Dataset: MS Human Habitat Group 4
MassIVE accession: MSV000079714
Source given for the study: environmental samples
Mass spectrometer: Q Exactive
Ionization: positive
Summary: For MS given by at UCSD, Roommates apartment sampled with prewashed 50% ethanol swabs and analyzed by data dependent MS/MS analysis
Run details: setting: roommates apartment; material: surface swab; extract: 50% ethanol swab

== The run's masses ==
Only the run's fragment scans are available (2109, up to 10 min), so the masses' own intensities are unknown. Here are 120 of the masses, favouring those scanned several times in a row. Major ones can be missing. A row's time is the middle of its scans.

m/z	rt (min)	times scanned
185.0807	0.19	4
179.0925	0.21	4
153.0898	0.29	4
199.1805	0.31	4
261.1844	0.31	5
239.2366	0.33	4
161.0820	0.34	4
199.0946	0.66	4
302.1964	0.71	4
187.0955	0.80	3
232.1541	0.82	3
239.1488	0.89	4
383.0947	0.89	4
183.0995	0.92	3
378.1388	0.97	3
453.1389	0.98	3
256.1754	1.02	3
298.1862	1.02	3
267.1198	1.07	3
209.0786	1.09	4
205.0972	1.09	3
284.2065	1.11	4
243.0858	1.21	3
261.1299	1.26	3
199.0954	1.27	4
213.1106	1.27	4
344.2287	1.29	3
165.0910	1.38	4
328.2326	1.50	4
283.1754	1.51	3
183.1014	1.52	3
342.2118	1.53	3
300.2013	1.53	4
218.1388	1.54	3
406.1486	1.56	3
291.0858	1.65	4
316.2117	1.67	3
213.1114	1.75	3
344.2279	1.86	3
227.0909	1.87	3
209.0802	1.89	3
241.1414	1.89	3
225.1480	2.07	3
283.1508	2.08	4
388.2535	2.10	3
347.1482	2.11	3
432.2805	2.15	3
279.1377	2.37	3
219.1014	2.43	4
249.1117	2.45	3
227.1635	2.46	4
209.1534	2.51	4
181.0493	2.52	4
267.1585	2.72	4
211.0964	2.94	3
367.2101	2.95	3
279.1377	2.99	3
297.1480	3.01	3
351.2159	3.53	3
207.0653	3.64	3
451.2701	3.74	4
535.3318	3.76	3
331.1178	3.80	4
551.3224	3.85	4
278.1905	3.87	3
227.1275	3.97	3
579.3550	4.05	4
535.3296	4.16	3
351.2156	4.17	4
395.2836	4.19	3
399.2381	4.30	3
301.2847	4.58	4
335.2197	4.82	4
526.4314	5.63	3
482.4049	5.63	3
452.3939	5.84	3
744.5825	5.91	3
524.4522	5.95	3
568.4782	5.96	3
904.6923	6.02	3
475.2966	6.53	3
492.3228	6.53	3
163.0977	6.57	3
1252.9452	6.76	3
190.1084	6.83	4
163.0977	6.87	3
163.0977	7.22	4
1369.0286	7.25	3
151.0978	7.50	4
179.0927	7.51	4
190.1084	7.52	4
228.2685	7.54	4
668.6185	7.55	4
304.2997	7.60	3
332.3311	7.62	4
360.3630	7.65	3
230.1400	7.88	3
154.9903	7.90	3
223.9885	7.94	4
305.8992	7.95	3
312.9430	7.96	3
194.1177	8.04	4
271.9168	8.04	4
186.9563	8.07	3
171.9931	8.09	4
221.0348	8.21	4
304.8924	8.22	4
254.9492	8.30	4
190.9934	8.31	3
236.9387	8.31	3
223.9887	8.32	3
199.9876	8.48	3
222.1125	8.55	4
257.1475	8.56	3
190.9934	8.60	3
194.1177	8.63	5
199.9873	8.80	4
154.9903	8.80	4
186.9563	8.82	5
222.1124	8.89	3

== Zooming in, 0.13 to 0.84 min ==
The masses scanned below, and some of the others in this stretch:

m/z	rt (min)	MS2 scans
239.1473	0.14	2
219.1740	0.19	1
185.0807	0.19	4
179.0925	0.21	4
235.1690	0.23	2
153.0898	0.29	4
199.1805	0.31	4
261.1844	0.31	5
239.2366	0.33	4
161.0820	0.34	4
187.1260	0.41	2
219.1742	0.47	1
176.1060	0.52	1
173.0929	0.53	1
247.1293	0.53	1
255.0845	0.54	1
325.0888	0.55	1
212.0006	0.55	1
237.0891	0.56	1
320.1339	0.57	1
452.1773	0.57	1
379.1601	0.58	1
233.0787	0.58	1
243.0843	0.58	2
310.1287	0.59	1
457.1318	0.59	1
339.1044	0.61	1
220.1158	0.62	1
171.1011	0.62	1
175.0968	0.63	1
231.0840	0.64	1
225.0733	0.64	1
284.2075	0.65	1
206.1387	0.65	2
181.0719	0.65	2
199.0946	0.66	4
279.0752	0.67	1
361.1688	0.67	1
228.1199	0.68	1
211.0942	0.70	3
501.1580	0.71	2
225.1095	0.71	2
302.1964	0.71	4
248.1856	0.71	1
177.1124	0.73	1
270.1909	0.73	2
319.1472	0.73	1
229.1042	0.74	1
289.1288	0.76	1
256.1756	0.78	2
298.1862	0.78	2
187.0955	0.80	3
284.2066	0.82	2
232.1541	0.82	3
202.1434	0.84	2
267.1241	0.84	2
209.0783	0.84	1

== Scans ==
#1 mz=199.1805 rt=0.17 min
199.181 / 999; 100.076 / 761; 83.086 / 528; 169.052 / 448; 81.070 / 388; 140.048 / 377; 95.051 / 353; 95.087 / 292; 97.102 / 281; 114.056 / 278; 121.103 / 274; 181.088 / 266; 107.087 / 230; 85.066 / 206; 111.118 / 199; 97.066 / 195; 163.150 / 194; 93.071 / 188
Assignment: Best ion formula, uncertain: C11H23N2O+. A better scan would help confirm this.

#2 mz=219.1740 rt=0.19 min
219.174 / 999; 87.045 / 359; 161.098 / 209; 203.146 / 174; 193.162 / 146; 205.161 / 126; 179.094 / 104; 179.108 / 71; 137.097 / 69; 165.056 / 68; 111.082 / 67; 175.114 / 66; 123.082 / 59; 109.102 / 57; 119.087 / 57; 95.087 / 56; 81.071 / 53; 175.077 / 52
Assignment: Best ion formula, uncertain: C15H23O+.

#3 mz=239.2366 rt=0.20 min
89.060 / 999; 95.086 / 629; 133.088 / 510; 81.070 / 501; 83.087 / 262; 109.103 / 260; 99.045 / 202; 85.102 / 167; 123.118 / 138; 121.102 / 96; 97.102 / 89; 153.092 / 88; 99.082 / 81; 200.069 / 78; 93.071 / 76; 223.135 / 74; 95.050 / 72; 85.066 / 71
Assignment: Best ion formula, uncertain: C16H31O+. This spectrum alone may not be enough to confirm it.

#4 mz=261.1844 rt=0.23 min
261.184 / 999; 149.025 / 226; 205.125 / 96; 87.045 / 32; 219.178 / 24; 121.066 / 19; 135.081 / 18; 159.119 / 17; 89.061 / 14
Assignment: Best ion formula, uncertain: C17H25O2+. This spectrum alone may not be enough to confirm it.

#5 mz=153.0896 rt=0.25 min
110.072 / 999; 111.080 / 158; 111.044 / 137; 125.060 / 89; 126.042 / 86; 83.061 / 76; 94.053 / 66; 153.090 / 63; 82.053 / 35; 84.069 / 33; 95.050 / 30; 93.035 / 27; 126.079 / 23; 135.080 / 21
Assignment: Likely formula C9H12O2 ([M+H]+, ion C9H13O2+).

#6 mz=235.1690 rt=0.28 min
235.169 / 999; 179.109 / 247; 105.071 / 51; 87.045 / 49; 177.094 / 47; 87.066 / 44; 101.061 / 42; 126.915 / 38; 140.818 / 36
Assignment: The ion is C15H23O2+. A better scan would help confirm this.

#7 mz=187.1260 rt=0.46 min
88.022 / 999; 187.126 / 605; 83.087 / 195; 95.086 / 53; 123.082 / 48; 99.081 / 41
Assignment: [M+H]+ of C9H18N2S; best candidate, uncertain: 3-cyclohexyl-1,1-dimethylthiourea, CN(C)C(=S)NC1CCCCC1.
Ranked candidates for C9H18N2S [M+H]+: 3-cyclohexyl-1,1-dimethylthiourea, CN(C)C(=S)NC1CCCCC1: 0.65; none of these: 0.35
Assigned peaks: 88.022 = C3H6NS+; 95.086 = C7H11+; 187.126 = C9H19N2S+ (precursor)

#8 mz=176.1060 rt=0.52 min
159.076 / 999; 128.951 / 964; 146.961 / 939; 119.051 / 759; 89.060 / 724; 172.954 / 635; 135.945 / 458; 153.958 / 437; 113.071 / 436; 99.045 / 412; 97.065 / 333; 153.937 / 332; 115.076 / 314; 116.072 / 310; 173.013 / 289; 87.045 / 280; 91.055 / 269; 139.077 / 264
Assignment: Best ion formula, uncertain: C11H14NO+. A better scan would help confirm this. Much of the strong signal is not assigned to this ion.

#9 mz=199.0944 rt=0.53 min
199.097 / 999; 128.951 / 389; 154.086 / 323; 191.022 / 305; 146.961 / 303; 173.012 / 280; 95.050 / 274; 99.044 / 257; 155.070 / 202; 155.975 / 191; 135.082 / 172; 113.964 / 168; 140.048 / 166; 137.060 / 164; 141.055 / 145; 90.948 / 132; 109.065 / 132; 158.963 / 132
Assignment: The ion is C10H15O4+.

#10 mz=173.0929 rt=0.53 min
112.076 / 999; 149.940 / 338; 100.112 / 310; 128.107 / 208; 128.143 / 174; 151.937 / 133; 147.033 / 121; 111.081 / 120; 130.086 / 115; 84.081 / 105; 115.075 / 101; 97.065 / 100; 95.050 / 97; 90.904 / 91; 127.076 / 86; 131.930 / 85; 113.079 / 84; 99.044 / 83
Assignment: Likely formula C7H12N2O3 ([M+H]+, ion C7H13N2O3+).
Assigned peaks: 84.081 = C5H10N+; 95.050 = C6H7O+; 97.065 = C6H9O+; 99.044 = C5H7O2+; 112.076 = C6H10NO+; 115.075 = C6H11O2+; 130.086 = C6H12NO2+

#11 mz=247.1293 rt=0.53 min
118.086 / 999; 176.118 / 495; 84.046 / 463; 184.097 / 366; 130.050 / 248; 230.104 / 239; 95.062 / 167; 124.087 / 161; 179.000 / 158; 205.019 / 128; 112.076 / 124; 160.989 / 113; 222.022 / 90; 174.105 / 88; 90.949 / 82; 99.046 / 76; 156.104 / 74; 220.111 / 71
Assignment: Precursor loses NH3 to 230.104, C5H7NO3 to 118.086. By mass alone: 130.050 C5H8NO3+, 124.087 C6H10N3+, 118.086 C5H12NO2+, 112.076 C6H10NO+. No formula scored well. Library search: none.

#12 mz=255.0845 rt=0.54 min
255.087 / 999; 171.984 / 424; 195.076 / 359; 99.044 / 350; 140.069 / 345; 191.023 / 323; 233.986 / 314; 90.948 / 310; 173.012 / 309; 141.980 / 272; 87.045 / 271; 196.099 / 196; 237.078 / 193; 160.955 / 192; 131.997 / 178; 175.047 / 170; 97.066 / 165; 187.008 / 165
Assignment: By mass alone: 99.044 C5H7O2+, 87.045 C4H7O2+. No formula scored well. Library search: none.

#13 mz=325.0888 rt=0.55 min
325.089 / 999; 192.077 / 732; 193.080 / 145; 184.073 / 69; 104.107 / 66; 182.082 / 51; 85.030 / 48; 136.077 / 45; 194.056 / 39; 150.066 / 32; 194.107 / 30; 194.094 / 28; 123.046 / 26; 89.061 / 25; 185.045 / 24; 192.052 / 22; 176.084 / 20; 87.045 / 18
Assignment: Best ion formula, uncertain: C13H18NaO8+. A better scan would help confirm this.

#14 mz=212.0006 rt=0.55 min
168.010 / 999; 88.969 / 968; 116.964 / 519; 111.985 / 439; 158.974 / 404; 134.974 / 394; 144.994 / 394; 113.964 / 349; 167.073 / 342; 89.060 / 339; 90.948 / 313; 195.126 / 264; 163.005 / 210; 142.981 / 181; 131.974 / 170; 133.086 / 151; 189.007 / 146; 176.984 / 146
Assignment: Likely iron adduct ion: FeC7H10NO3+.

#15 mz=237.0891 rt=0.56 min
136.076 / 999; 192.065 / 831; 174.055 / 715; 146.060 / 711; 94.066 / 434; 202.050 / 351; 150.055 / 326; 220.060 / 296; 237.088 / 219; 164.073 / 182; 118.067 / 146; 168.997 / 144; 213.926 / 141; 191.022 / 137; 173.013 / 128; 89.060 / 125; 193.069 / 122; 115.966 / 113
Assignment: [M+H]+ of C11H12N2O4; a weak lead is Formylkynurenine, NC(CC(=O)c1ccccc1NC=O)C(=O)O or something close to it.
Ranked candidates for C11H12N2O4 [M+H]+: Formylkynurenine, NC(CC(=O)c1ccccc1NC=O)C(=O)O: 0.21; none of these: 0.79
Assigned peaks: 89.060 = C4H9O2+; 94.066 = C6H8N+; 136.076 = C8H10NO+; 146.060 = C9H8NO+; 150.055 = C8H8NO2+; 174.055 = C10H8NO2+; 191.022 = C9H5NO4+•; 192.065 = C10H10NO3+; 202.050 = C11H8NO3+; 220.060 = C11H10NO4+; 237.088 = C11H13N2O4+ (precursor)

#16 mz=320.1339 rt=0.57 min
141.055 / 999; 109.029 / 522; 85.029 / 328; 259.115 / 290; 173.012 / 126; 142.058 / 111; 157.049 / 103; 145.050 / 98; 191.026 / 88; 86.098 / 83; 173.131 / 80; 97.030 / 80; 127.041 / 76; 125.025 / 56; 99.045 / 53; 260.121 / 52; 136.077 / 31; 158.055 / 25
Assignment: Likely formula C13H18O8 ([M+NH4]+, ion C13H22NO8+). A better scan would help confirm this.
Assigned peaks: 85.029 = C4H5O2+; 109.029 = C6H5O2+; 141.055 = C7H9O3+; 145.050 = C6H9O4+; 157.049 = C7H9O4+

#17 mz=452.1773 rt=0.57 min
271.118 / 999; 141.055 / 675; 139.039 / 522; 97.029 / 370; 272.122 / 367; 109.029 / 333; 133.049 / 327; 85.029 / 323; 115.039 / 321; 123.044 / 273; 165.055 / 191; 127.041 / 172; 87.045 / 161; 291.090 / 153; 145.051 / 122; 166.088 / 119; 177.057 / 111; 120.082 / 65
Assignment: [M+NH4]+ of C18H26O12; a weak lead is COc1cc(OC2OC(COC3OCC(O)(CO)C3O)C(O)C(O)C2O)ccc1O or something close to it.
Assigned peaks: 85.029 = C4H5O2+; 97.029 = C5H5O2+; 109.029 = C6H5O2+; 115.039 = C5H7O3+; 123.044 = C7H7O2+; 133.049 = C5H9O4+; 139.039 = C7H7O3+; 141.055 = C7H9O3+; 165.055 = C9H9O3+; 177.057 = C13H7N+•; 271.118 = C13H19O6+

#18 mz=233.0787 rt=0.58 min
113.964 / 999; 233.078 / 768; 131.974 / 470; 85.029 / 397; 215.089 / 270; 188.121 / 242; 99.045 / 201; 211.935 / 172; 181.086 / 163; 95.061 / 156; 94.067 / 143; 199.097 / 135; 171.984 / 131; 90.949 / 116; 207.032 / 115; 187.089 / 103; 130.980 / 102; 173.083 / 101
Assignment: Best ion formula, uncertain: C11H14NaO4+. This ion alone may not settle the call. Much of the strong signal is not assigned to this ion.

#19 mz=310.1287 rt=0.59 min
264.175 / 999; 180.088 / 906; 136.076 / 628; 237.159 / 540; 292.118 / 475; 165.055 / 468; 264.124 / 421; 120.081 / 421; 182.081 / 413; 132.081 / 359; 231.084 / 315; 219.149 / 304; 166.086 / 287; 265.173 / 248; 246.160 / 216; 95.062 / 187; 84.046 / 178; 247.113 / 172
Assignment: Best ion formula, uncertain: C15H20NO6+.

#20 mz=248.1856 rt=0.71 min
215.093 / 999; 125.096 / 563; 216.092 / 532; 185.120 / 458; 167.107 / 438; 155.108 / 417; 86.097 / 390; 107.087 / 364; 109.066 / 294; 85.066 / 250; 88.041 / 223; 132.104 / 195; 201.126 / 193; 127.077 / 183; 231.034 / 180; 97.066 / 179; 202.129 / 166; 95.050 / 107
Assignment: Best ion formula, uncertain: C12H26NO4+. A better scan would help confirm this.

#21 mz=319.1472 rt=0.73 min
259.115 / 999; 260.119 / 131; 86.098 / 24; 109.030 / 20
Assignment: Candidate ion formulas, none certain: C17H23N2O2S+, score 0.38. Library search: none.

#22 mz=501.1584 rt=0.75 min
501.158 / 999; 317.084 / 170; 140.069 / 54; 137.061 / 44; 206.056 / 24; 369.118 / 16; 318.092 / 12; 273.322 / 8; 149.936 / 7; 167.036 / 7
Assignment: [M+Na]+ of C20H30O13; a weak lead is Kelampayoside A, COc1cc(OC2OC(COC3OCC(O)(CO)C3O)C(O)C(O)C2O)cc(OC)c1OC or something close to it. A better scan would help confirm this.
Ranked candidates for C20H30O13 [M+Na]+: Kelampayoside A, COc1cc(OC2OC(COC3OCC(O)(CO)C3O)C(O)C(O)C2O)cc(OC)c1OC: 0.13; COc1cc(OC2OC(COC3OCC(O)C(O)C3O)C(O)C(O)C2O)cc(OC)c1OC: 0.04; none of these: 0.83
Assigned peaks: 317.084 = C11H18NaO9+; 369.118 = C17H21O9+; 501.158 = C20H30NaO13+ (precursor)

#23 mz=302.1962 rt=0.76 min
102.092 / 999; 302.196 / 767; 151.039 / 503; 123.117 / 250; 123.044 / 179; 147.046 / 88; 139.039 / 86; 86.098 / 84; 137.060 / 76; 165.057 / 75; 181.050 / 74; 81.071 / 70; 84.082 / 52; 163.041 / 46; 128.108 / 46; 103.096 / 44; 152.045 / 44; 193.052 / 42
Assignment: Likely CC1(C)CC(OC(=O)CCC(=O)O)CC(C)(C)N1CCO (C15H27NO5, [M+H]+).
Ranked candidates for C15H27NO5 [M+H]+: CC1(C)CC(OC(=O)CCC(=O)O)CC(C)(C)N1CCO: 0.70; none of these: 0.30
Assigned peaks: 81.071 = C6H9+; 102.092 = C5H12NO+; 123.044 = C7H7O2+; 123.117 = C9H15+; 137.060 = C8H9O2+; 139.039 = C7H7O3+; 151.039 = C8H7O3+; 302.196 = C15H28NO5+ (precursor)

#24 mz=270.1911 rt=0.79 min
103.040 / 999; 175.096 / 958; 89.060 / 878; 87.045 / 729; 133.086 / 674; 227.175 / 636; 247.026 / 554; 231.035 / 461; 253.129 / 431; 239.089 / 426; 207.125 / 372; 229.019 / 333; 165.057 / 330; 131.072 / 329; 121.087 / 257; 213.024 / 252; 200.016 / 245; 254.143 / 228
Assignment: No formula scored well. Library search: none.

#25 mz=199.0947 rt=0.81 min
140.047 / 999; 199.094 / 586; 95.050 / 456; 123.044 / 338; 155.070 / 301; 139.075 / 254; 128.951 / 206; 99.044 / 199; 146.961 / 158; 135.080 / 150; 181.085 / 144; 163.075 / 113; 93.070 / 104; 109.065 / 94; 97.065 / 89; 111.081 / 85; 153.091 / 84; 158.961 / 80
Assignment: Precursor loses H2O to 181.085, 2 H2O to 163.075. By mass alone: 155.070 C8H11O3+, 135.080 C9H11O+, 123.044 C7H7O2+. No formula scored well. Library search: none.

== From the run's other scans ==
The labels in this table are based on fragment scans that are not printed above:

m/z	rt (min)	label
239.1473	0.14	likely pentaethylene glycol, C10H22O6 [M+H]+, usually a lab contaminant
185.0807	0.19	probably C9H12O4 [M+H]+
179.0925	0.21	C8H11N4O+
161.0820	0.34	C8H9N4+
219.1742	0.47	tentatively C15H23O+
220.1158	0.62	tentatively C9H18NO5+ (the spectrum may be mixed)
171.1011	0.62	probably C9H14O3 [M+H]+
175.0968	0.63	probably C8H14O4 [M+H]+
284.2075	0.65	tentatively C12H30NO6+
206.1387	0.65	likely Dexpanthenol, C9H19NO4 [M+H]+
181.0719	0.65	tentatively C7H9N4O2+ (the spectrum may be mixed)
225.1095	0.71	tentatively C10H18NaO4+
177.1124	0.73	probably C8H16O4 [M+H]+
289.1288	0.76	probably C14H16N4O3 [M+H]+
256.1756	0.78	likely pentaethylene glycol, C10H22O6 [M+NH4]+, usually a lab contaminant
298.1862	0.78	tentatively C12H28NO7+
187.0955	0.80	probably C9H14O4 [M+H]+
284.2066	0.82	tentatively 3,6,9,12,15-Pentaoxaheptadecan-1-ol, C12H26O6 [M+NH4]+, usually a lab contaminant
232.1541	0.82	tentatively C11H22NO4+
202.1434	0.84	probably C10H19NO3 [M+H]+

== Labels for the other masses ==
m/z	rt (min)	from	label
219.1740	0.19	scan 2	tentatively C15H23O+
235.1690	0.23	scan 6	probably C15H23O2+
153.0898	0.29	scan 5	probably C9H12O2 [M+H]+
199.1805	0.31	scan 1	tentatively C11H23N2O+
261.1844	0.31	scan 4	tentatively C17H25O2+
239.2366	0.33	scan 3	tentatively C16H31O+
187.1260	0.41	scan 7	tentatively 3-cyclohexyl-1,1-dimethylthiourea, C9H18N2S [M+H]+
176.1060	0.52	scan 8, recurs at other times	tentatively C11H14NO+ (the spectrum may be mixed) (perhaps background, or a peak's tail)
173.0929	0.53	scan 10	probably C7H12N2O3 [M+H]+
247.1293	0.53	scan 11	unlabelled
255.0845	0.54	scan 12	unlabelled
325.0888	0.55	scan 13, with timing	probably [M+Na]+ of the molecule that gives 320.1339 (C13H18O8)
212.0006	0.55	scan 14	probably an iron adduct ion
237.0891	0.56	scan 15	tentatively Formylkynurenine or an isomer, C11H12N2O4 [M+H]+
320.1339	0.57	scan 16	probably C13H18O8 [M+NH4]+
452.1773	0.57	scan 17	tentatively COc1cc(OC2OC(COC3OCC(O)(CO)C3O)C(O)C(O)C2O)ccc1O or an isomer, C18H26O12 [M+NH4]+
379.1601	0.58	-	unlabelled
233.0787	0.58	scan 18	tentatively C11H14NaO4+ (the spectrum may be mixed)
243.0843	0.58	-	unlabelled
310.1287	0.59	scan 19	tentatively C15H20NO6+
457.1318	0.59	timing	probably [M+Na]+ of the molecule that gives 452.1773 (C18H26O12)
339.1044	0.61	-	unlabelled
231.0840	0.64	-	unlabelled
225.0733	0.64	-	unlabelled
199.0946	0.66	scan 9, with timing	probably C10H15O4+, though it may just be [M+Na]+ of the molecule that gives 177.1124 (C8H16O4)
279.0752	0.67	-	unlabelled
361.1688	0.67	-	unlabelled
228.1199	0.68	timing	probably [M+Na]+ of the molecule that gives 206.1387 (likely Dexpanthenol)
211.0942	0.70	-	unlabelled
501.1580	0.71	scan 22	tentatively Kelampayoside A or an isomer, C20H30O13 [M+Na]+
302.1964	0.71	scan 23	likely CC1(C)CC(OC(=O)CCC(=O)O)CC(C)(C)N1CCO, C15H27NO5 [M+H]+, usually a lab contaminant
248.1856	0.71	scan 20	tentatively C12H26NO4+
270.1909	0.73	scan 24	unlabelled
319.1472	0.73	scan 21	unlabelled
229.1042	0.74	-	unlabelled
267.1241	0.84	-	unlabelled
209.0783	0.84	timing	probably [M+Na]+ of the molecule that gives 187.0955 (C9H14O4)

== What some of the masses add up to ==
- At 0.57 min, 2 masses probably come from one molecule, C13H18O8: 320.1339 [M+NH4]+ and 325.0888 [M+Na]+.
- At 0.57 min, 2 masses probably come from one molecule, tentatively COc1cc(OC2OC(COC3OCC(O)(CO)C3O)C(O)C(O)C2O)ccc1O or an isomer (C18H26O12): 452.1773 [M+NH4]+ and 457.1318 [M+Na]+.
- At 0.65 min, 2 masses probably come from one molecule, likely Dexpanthenol (C9H19NO4): 206.1387 [M+H]+ and 228.1199 [M+Na]+.
- At 0.80 min, 2 masses probably come from one molecule, C9H14O4: 187.0955 [M+H]+ and 209.0783 [M+Na]+.